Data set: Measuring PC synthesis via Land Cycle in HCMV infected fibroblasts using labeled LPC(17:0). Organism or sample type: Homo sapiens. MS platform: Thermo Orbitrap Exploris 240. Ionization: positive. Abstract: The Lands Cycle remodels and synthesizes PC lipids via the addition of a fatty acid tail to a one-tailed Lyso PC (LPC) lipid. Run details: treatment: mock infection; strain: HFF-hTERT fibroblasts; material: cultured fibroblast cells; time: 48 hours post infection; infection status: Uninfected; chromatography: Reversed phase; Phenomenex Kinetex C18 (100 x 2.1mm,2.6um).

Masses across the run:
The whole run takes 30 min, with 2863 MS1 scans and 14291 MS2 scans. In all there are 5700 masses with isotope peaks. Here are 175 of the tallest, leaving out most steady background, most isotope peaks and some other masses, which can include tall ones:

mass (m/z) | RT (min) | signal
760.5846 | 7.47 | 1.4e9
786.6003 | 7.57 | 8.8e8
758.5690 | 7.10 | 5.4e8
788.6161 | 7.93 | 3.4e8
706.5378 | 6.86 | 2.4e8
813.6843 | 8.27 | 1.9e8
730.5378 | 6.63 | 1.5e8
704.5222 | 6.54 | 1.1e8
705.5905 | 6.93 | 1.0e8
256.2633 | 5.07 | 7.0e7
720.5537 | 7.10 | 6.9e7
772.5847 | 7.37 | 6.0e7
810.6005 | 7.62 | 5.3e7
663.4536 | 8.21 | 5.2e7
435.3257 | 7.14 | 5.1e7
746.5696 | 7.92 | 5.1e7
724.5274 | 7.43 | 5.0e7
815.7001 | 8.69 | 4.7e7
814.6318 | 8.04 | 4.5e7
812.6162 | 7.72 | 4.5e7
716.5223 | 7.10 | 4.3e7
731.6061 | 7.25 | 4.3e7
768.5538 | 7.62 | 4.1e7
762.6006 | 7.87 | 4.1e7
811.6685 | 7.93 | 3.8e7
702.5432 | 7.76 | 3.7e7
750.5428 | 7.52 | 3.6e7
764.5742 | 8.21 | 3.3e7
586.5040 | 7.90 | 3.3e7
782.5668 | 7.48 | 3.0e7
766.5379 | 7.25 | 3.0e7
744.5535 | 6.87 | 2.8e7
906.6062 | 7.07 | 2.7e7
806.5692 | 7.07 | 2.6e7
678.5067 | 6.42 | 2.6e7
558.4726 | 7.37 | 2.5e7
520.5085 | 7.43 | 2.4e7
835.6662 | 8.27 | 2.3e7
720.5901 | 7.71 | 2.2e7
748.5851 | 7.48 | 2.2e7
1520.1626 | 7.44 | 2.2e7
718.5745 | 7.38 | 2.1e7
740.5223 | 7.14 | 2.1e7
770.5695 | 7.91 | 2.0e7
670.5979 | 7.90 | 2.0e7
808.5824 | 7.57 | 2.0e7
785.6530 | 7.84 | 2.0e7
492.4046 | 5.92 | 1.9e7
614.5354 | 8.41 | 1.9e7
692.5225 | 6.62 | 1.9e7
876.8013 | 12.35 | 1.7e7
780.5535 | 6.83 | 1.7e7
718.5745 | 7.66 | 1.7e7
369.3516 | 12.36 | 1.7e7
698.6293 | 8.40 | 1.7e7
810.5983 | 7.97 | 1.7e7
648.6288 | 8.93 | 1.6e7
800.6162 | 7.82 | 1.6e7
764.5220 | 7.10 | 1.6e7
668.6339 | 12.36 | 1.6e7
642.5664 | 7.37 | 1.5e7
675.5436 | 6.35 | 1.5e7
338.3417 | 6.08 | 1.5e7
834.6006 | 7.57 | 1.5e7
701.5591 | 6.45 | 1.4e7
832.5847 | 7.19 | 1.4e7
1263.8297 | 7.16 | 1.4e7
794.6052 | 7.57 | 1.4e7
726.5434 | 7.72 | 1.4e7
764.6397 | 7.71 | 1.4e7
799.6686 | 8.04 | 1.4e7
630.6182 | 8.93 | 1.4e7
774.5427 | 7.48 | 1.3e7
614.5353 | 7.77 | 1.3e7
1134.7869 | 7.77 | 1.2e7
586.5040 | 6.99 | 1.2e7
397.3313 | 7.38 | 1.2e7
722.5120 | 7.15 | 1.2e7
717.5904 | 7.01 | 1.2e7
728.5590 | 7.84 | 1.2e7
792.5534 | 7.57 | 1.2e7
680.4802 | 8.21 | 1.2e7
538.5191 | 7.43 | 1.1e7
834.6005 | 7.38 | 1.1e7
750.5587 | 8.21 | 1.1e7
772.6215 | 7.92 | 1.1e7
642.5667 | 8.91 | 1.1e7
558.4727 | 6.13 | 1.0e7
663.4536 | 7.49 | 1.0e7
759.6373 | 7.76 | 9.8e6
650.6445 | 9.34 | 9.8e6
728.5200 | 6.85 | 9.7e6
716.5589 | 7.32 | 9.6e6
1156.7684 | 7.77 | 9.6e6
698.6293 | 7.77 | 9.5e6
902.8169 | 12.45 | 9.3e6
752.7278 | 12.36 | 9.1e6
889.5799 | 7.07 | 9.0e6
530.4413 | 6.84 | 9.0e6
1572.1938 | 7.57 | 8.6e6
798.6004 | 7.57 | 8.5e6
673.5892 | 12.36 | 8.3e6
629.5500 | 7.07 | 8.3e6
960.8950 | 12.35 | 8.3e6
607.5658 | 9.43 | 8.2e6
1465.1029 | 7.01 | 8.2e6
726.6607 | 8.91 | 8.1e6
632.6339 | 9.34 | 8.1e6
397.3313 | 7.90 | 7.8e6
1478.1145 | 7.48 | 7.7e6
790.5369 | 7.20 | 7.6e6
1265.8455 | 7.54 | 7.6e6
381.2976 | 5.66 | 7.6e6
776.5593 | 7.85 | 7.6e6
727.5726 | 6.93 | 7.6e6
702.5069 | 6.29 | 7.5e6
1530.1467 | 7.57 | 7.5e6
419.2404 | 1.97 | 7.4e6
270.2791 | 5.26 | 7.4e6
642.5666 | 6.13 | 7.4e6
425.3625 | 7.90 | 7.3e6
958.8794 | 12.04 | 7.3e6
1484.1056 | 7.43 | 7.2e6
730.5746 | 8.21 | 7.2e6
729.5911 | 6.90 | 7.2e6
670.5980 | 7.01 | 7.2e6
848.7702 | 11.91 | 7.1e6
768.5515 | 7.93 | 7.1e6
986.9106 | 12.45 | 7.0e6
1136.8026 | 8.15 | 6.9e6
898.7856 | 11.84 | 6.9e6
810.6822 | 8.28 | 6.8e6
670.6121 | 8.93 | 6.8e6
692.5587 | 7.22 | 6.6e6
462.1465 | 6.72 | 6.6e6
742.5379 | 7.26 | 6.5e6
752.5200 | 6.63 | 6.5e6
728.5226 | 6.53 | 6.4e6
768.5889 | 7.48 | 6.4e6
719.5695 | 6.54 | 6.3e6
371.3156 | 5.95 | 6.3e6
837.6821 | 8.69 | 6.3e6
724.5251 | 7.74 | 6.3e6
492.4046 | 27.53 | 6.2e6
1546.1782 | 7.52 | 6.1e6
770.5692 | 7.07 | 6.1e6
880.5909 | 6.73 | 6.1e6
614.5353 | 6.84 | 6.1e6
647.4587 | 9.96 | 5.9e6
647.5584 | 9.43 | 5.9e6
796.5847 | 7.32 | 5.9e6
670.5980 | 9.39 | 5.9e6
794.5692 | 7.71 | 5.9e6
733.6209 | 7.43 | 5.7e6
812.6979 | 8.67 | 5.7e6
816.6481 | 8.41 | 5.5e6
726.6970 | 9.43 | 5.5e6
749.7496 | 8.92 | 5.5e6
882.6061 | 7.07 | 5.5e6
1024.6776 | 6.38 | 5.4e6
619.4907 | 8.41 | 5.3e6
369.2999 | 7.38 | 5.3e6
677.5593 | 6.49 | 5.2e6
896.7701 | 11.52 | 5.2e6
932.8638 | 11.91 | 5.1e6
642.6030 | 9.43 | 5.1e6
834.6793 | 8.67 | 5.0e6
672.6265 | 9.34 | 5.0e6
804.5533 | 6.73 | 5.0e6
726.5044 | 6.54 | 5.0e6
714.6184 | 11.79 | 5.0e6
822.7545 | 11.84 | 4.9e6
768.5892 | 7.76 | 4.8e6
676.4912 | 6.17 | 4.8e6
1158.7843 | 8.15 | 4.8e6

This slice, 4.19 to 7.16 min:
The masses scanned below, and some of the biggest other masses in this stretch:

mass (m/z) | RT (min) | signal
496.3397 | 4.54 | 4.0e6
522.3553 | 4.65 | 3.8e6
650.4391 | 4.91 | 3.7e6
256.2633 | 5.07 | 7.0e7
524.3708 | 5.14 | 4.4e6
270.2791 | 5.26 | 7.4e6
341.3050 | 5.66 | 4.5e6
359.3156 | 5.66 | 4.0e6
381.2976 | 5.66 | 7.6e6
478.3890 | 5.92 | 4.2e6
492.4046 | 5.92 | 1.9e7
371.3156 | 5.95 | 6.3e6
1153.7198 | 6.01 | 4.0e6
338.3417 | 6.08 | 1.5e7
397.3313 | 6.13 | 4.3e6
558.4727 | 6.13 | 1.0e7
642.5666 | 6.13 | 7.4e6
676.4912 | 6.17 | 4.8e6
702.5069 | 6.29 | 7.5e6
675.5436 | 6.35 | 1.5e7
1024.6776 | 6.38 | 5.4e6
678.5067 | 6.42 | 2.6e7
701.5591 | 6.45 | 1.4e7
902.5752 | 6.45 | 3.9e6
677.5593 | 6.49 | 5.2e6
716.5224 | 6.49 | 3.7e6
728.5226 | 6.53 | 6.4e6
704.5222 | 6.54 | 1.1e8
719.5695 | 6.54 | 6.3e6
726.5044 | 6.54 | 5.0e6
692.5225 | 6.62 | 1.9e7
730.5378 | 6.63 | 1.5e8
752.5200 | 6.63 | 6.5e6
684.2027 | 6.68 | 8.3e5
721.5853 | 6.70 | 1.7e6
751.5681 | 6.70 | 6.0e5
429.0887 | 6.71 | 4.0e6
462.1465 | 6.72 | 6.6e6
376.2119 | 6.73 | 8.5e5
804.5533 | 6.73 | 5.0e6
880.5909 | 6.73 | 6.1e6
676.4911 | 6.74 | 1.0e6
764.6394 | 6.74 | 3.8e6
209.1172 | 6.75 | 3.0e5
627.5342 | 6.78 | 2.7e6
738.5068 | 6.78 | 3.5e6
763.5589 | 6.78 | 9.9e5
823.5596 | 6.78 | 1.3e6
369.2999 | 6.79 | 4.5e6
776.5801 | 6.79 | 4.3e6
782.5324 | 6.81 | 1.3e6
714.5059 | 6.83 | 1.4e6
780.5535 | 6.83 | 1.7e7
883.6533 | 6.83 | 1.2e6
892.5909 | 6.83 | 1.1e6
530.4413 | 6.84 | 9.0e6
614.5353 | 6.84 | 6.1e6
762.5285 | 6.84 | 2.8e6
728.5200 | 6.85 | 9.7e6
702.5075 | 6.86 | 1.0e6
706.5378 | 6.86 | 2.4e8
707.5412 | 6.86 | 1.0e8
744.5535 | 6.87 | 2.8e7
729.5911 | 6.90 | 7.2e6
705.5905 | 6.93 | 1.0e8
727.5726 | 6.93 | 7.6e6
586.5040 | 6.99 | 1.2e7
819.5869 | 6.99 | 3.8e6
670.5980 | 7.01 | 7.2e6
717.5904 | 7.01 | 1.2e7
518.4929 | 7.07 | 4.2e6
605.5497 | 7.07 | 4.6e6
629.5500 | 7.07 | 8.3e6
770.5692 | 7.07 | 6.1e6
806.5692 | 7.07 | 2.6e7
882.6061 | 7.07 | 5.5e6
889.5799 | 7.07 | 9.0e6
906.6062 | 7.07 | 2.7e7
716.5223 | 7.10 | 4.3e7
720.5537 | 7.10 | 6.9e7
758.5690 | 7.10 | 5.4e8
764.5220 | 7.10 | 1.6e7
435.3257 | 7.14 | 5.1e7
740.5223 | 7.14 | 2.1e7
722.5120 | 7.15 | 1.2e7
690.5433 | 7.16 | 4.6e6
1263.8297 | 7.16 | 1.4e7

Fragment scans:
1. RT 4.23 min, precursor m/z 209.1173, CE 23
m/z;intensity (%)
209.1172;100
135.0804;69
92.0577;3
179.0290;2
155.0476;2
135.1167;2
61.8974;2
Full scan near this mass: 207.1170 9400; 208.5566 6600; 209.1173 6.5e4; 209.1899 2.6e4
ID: Ion formula C12H17O3+; adduct and structure open.
Assigned peaks:
  135.0804 C9H11O+ (loss of C3H6O2)
  209.1172 precursor

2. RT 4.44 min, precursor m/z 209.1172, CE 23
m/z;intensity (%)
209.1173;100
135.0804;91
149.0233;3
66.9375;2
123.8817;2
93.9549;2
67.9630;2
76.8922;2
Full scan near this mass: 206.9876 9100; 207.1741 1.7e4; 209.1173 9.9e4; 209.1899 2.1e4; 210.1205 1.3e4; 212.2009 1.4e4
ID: Ion formula C12H17O3+; adduct and structure open.
Assigned peaks:
  135.0804 C9H11O+ (loss of C3H6O2)
  209.1173 precursor

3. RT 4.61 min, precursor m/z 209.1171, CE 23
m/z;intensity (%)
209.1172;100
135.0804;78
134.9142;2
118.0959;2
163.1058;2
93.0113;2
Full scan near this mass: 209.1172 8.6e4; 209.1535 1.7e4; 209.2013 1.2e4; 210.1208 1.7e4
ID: Ion formula C12H17O3+; adduct and structure open.
Assigned peaks:
  135.0804 C9H11O+ (loss of C3H6O2)
  209.1172 precursor

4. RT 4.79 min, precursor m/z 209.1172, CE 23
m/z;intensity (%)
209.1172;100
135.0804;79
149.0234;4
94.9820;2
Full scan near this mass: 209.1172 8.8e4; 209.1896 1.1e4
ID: Ion formula C12H17O3+; adduct and structure open.
Assigned peaks:
  135.0804 C9H11O+ (loss of C3H6O2)
  209.1172 precursor

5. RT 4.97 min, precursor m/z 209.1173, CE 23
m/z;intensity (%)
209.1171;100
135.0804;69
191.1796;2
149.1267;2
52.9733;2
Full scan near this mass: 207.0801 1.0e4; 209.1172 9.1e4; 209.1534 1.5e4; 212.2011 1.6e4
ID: Ion C12H17O3+, likely [M+H]+ of C12H16O3; structure open.
Assigned peaks:
  135.0804 C9H11O+ (loss of C3H6O2)
  209.1171 precursor

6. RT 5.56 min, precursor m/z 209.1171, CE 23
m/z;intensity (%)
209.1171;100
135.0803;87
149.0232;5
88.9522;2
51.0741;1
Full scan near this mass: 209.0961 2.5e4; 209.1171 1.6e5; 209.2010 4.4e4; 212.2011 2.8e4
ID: Ion C12H17O3+, likely [M+H]+ of C12H16O3; structure open.
Assigned peaks:
  135.0803 C9H11O+ (loss of C3H6O2)
  209.1171 precursor

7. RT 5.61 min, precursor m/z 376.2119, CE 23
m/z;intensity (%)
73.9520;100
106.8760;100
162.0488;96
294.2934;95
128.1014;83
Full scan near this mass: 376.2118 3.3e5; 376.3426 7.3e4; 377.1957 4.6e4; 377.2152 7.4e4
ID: Best ion formula, uncertain: C21H30NO5+. Another ion of the same compound would help confirm this. Much of the strong signal is not assigned to this ion.

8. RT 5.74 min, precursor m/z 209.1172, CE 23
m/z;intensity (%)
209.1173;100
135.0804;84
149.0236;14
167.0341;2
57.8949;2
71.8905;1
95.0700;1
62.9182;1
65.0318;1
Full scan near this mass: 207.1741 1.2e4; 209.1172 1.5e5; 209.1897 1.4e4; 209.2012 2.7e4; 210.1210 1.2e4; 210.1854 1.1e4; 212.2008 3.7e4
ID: Ion formula C12H17O3+; adduct and structure open.
Assigned peaks:
  135.0804 C9H11O+ (loss of C3H6O2)
  209.1173 precursor

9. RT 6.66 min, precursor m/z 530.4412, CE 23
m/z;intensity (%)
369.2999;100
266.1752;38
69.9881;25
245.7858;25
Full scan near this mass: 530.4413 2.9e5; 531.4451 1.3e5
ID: Best ion formula, uncertain: C30H60NO6+.
Assigned peaks:
  266.1752 C15H24NO3+
  369.2999 C22H41O4+

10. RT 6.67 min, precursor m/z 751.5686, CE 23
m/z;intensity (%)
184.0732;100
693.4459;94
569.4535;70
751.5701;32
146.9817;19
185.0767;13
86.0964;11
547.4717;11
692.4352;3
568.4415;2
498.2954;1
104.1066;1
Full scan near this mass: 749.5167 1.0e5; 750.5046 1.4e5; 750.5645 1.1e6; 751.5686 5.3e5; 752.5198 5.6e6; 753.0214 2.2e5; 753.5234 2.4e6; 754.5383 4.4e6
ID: Best ion formula, uncertain: C40H81NO9P+. The selected precursor is its M+1 isotope peak.

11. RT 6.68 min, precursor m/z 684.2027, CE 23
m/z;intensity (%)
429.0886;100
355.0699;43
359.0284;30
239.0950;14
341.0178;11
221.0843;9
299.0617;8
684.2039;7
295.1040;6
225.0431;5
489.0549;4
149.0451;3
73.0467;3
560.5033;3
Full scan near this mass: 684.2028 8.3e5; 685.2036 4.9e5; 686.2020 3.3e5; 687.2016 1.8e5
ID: Reads as siloxane background ion.

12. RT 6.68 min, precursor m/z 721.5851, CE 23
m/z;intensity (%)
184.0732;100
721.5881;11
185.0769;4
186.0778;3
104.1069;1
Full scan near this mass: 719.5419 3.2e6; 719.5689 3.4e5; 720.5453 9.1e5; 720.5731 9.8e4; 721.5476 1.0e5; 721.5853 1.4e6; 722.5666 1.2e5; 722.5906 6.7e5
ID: Ion C39H82N2O7P+, likely [M+H]+ of C39H81N2O7P; structure open.
Assigned peaks:
  184.0732 C5H15NO4P+
  721.5881 precursor

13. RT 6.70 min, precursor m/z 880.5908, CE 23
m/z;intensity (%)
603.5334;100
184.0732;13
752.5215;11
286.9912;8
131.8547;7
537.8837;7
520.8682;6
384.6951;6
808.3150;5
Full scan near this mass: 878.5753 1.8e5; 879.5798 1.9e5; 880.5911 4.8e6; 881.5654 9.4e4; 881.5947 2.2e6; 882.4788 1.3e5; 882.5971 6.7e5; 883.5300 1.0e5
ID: Lipid: PI 36:2 (C45H83O13P, [M+NH4]+). Only the total of carbons and double bonds is known.
Assigned peaks:
  603.5334 C39H71O4+
  752.5215 C42H75NO8P+

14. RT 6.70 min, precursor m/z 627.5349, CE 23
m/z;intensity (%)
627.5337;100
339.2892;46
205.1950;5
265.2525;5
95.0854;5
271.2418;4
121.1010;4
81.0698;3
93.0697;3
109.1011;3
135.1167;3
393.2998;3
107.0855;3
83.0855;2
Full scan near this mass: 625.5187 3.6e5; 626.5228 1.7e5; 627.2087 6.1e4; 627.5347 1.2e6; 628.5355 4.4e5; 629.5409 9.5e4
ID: Ion C41H71O4+, likely [M+H-H2O]+ of C41H72O5; structure open.
Assigned peaks:
  81.0698 C6H9+
  83.0855 C6H11+
  93.0697 C7H9+
  95.0854 C7H11+
  107.0855 C8H11+
  109.1011 C8H13+
  121.1010 C9H13+
  135.1167 C10H15+
  205.1950 C15H25+
  265.2525 C18H33O+
  271.2418 C20H31+
  339.2892 C21H39O3+
  393.2998 C24H41O4+
  627.5337 precursor

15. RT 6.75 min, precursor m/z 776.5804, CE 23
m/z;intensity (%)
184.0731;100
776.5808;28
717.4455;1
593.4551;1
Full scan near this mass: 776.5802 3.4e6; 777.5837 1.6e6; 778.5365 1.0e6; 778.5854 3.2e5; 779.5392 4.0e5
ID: Ion formula C42H83NO9P+; adduct and structure open.
Assigned peaks:
  184.0731 C5H15NO4P+
  776.5808 precursor

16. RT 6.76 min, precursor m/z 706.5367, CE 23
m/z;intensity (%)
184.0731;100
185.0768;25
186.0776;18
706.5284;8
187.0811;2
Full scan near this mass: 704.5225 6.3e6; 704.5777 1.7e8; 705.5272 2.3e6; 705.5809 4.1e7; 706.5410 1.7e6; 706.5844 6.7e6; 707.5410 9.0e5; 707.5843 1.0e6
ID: [M+H]+ of PC 30:0, C38H76NO8P.
Assigned peaks:
  184.0731 C5H15NO4P+

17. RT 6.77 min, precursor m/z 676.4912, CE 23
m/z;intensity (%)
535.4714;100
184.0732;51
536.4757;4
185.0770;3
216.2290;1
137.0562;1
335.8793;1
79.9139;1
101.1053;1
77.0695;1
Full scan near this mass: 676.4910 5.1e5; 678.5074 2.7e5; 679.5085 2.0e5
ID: Ion formula C36H71NO8P+; adduct and structure open. Likely class: Glycerophospholipids.
Assigned peaks:
  184.0732 C5H15NO4P+
  535.4714 C34H63O4+

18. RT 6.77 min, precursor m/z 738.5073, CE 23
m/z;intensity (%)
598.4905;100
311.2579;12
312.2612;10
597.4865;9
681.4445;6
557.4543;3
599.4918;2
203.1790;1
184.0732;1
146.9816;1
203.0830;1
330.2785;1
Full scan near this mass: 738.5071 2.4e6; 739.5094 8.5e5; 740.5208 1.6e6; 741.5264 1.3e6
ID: Ion formula C41H73NO8P+; adduct and structure open. A better scan would help confirm this.

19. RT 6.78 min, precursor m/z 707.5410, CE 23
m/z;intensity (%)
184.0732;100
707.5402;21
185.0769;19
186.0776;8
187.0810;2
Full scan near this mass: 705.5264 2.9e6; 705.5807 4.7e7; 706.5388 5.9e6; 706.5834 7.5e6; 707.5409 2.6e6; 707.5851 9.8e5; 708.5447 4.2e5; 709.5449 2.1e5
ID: [M+H]+ of PC 30:0, C38H76NO8P. The selected precursor is its M+1 isotope peak.

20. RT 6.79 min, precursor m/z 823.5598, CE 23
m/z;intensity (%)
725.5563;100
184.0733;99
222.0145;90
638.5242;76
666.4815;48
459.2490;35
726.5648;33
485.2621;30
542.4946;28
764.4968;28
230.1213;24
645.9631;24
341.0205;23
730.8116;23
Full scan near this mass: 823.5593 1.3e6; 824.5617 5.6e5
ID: Best ion formula, uncertain: C45H80N2O9P+. Another ion of the same compound would help confirm this.

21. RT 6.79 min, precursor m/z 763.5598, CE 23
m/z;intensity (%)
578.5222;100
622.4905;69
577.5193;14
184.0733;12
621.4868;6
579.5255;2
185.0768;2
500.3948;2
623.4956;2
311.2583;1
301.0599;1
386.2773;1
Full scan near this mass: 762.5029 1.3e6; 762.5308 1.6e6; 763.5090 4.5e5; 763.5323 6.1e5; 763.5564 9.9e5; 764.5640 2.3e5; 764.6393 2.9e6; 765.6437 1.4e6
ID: Best ion formula, uncertain: C40H80N2O9P+. The spectrum may be mixed.

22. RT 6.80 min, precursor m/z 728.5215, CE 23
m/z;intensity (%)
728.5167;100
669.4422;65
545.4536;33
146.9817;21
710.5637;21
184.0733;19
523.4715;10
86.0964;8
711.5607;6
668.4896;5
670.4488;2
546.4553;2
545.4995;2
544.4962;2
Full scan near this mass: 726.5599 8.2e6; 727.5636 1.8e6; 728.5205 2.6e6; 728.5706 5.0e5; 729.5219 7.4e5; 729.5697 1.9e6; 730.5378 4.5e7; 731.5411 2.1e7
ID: Comes out with scan 16, and the two masses fit one molecule, C38H76NO8P, as [M+H]+ there and [M+Na]+ here. That would make the ion C38H76NNaO8P+.
Assigned peaks:
  86.0964 C5H12N+
  146.9817 C2H5NaO4P+
  523.4715 C33H63O4+
  545.4536 C33H62NaO4+
  728.5167 precursor

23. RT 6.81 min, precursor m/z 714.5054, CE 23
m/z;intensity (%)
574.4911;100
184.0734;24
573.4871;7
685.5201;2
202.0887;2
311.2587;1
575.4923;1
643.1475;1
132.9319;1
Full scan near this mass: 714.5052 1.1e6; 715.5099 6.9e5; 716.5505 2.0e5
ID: Best ion formula, uncertain: C39H73NO8P+. A better scan would help confirm this.

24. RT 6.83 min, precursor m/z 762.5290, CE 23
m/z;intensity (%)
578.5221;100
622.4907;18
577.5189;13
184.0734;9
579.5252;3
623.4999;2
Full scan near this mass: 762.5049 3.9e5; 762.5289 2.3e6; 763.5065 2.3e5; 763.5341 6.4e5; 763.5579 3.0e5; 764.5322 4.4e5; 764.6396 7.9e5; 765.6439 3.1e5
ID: Ion formula C40H77NO10P+; adduct and structure open.

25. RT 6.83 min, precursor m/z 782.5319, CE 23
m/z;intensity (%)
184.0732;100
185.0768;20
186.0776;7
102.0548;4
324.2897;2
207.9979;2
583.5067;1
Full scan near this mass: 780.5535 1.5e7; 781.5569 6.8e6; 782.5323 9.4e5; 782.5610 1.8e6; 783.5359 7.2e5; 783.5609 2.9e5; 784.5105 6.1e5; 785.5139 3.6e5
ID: Tentatively the lipid PE 38:5;O (C43H76NO9P, [M+H]+). The spectrum may be mixed.
Assigned peaks:
  102.0548 C4H8NO2+
  184.0732 C5H15NO4P+

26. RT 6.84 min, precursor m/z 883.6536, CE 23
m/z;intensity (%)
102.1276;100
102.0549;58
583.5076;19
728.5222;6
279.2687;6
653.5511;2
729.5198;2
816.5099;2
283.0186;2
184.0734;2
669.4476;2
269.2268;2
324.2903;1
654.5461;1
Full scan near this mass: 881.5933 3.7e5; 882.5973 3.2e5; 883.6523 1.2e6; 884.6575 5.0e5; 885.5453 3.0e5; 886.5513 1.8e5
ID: Formula: undetermined. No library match.

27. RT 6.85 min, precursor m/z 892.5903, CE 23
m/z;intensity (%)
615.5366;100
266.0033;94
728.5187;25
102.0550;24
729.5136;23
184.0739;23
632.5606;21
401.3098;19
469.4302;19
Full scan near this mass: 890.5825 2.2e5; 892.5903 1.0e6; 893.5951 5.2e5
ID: Best ion formula, uncertain: C46H87NO13P+. Another ion of the same compound would help confirm this.
Assigned peaks:
  102.0550 C4H8NO2+
  184.0739 C5H15NO4P+
  632.5606 C40H74NO4+

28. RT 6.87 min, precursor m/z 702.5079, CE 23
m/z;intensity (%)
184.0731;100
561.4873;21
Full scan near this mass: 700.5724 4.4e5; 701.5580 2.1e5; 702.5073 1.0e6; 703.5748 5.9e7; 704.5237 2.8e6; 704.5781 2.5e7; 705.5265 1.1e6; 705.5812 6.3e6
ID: Ion formula C38H73NO8P+; adduct and structure open.
Assigned peaks:
  184.0731 C5H15NO4P+
  561.4873 C36H65O4+

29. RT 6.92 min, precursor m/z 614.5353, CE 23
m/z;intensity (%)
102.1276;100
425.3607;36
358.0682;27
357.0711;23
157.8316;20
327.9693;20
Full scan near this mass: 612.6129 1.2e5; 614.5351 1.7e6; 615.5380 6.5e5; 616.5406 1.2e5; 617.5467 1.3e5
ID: Ion formula C36H72NO6+; adduct and structure open.

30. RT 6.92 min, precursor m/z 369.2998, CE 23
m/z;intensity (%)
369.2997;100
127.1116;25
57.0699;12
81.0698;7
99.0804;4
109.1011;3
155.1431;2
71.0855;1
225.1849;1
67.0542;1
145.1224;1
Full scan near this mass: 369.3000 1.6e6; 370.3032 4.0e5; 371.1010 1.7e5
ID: Best ion formula, uncertain: C22H41O4+.
Assigned peaks:
  57.0699 C4H9+
  71.0855 C5H11+
  81.0698 C6H9+
  99.0804 C6H11O+
  109.1011 C8H13+
  127.1116 C8H15O+
  155.1431 C10H19O+
  225.1849 C14H25O2+
  369.2997 precursor

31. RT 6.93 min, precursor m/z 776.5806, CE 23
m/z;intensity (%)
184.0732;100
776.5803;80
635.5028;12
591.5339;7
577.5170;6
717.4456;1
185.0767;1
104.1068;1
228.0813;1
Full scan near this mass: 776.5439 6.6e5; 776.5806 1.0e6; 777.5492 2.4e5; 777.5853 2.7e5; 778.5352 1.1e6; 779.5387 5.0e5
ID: Likely the lipid PC 34:1;O (C42H82NO9P, [M+H]+).
Assigned peaks:
  184.0732 C5H15NO4P+
  591.5339 C38H71O4+
  776.5803 precursor

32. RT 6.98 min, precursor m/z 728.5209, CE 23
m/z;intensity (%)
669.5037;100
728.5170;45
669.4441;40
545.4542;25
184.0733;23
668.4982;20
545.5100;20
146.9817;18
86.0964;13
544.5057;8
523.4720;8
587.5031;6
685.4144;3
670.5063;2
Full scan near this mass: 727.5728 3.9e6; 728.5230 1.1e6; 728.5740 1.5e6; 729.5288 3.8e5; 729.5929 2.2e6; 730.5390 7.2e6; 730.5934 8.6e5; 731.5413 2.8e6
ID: This mass peaks at the same time as that of scan 16, and the two masses fit one molecule, C38H76NO8P, as [M+H]+ there and [M+Na]+ here. That would make the ion C38H76NNaO8P+.

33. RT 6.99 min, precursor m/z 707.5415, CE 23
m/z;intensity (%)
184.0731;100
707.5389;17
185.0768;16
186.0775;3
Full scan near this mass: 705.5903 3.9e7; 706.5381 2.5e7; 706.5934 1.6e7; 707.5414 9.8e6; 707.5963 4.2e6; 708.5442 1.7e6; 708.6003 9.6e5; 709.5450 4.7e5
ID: Likely the lipid PC 30:0 (C38H76NO8P, [M+H]+). The selected precursor is its M+1 isotope peak.

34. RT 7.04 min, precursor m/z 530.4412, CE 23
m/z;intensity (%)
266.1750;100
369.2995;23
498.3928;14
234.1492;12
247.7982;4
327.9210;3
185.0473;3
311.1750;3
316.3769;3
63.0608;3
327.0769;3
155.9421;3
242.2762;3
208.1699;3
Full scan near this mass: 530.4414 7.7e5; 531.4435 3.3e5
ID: Best ion formula, uncertain: C30H60NO6+.
Assigned peaks:
  234.1492 C14H20NO2+
  266.1750 C15H24NO3+
  369.2995 C22H41O4+

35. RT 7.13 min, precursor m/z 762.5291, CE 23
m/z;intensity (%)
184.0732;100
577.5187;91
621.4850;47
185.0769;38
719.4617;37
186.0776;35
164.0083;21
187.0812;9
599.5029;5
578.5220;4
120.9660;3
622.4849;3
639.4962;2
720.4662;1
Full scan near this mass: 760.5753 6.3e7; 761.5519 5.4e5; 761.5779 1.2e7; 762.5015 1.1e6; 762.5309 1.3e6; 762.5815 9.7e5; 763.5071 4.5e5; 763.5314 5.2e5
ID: Ion C40H77NO10P+, likely [M+H]+ of C40H76NO10P; structure open.
Assigned peaks:
  184.0732 C5H15NO4P+
  577.5187 C37H69O4+
  599.5029 C39H67O4+
  621.4850 C34H70O7P+

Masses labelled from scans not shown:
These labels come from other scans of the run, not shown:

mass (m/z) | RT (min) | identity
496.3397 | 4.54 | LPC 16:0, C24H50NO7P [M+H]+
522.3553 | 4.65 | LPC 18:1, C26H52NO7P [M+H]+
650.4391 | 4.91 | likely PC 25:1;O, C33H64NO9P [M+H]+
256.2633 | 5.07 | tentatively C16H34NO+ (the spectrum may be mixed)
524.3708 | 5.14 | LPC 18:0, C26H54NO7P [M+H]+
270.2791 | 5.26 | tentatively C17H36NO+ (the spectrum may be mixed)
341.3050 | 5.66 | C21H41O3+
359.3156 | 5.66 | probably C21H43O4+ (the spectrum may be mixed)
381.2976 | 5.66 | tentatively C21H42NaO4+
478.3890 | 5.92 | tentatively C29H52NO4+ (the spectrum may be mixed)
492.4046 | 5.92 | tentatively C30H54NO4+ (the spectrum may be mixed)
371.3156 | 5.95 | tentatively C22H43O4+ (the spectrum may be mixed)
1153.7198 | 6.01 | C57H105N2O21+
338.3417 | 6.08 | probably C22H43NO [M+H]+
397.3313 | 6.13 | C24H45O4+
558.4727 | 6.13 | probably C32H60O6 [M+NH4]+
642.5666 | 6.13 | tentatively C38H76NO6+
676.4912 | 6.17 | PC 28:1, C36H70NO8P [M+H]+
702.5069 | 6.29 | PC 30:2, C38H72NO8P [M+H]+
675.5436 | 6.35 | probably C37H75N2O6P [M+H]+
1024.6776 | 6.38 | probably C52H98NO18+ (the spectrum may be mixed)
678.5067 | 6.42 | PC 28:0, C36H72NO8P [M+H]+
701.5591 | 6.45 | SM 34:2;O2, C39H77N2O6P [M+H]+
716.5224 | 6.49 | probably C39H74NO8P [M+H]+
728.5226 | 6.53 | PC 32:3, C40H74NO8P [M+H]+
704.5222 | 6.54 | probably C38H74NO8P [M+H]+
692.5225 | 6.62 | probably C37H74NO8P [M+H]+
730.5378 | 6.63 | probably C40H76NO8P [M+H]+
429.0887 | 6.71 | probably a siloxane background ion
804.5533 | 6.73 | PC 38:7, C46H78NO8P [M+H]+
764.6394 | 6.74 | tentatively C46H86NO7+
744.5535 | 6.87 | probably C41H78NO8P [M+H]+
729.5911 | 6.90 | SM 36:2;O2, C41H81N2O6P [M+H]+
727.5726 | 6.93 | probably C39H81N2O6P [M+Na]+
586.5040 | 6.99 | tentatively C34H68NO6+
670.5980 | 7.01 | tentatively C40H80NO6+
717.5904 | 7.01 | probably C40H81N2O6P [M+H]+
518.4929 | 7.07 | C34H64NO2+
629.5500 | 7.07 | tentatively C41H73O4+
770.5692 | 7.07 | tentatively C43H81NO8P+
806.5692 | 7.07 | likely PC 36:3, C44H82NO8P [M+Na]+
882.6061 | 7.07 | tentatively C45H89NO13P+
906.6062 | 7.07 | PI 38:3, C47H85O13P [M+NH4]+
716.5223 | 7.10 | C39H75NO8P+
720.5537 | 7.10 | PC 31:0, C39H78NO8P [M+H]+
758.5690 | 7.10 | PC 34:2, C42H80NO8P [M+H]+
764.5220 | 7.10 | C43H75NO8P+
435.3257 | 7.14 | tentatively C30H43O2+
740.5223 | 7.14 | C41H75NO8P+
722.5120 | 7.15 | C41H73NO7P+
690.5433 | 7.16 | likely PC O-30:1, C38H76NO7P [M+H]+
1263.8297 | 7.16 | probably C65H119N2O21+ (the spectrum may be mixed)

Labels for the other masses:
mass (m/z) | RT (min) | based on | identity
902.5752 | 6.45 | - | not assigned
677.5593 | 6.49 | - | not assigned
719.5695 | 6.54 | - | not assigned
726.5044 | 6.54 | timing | probably [M+Na]+ of the molecule that gives 704.5222 (C38H74NO8P)
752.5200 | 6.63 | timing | probably [M+Na]+ of the molecule that gives 730.5378 (C40H76NO8P)
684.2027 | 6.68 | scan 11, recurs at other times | probably a siloxane background ion (perhaps background, or a peak's tail)
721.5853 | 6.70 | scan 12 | probably C39H81N2O7P [M+H]+
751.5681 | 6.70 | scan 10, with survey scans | probably an isotope peak of 750.5642
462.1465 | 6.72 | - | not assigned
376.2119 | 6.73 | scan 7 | tentatively C21H30NO5+ (the spectrum may be mixed)
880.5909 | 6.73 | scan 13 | PI 36:2, C45H83O13P [M+NH4]+
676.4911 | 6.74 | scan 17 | C36H71NO8P+
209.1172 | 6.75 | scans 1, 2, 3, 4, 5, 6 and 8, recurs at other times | probably C12H16O3 [M+H]+ (perhaps background, or a peak's tail)
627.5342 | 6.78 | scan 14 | probably C41H72O5 [M+H-H2O]+
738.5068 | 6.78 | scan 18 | probably C41H73NO8P+
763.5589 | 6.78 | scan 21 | tentatively C40H80N2O9P+ (the spectrum may be mixed)
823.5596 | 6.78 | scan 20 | tentatively C45H80N2O9P+
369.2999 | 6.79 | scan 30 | tentatively C22H41O4+
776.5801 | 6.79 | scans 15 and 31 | likely PC 34:1;O, C42H82NO9P [M+H]+
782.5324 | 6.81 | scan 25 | tentatively PE 38:5;O, C43H76NO9P [M+H]+ (the spectrum may be mixed)
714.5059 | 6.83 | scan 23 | tentatively C39H73NO8P+
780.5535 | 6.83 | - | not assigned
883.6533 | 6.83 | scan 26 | not assigned
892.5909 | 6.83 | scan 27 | tentatively C46H87NO13P+
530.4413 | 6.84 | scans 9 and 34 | tentatively C30H60NO6+
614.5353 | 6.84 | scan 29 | probably C36H72NO6+
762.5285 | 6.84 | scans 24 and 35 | probably C40H76NO10P [M+H]+
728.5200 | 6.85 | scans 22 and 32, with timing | probably [M+Na]+ of the molecule that gives 706.5378 (PC 30:0)
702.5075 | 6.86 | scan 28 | C38H73NO8P+
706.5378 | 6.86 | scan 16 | PC 30:0, C38H76NO8P [M+H]+
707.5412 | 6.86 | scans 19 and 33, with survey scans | probably an isotope peak of 706.5378
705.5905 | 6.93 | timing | probably [M+H]+ of the molecule that gives 727.5726 (C39H81N2O6P)
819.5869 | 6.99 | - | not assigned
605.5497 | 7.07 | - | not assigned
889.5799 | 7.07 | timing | probably [M+H]+ of the molecule that gives 906.6062 (PI 38:3)

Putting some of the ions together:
- At 6.54 min, 2 masses probably come from one molecule, C38H74NO8P: 704.5222 [M+H]+ and 726.5044 [M+Na]+.
- At 6.63 min, 2 masses probably come from one molecule, C40H76NO8P: 730.5378 [M+H]+ and 752.5200 [M+Na]+.
- At 6.86 min, 2 masses probably come from one molecule, PC 30:0 (C38H76NO8P): 706.5378 [M+H]+ and 728.5200 [M+Na]+.
- At 6.93 min, 2 masses probably come from one molecule, C39H81N2O6P: 727.5726 [M+Na]+ and 705.5905 [M+H]+.
- At 7.07 min, 2 masses probably come from one molecule, PI 38:3 (C47H85O13P): 906.6062 [M+NH4]+ and 889.5799 [M+H]+.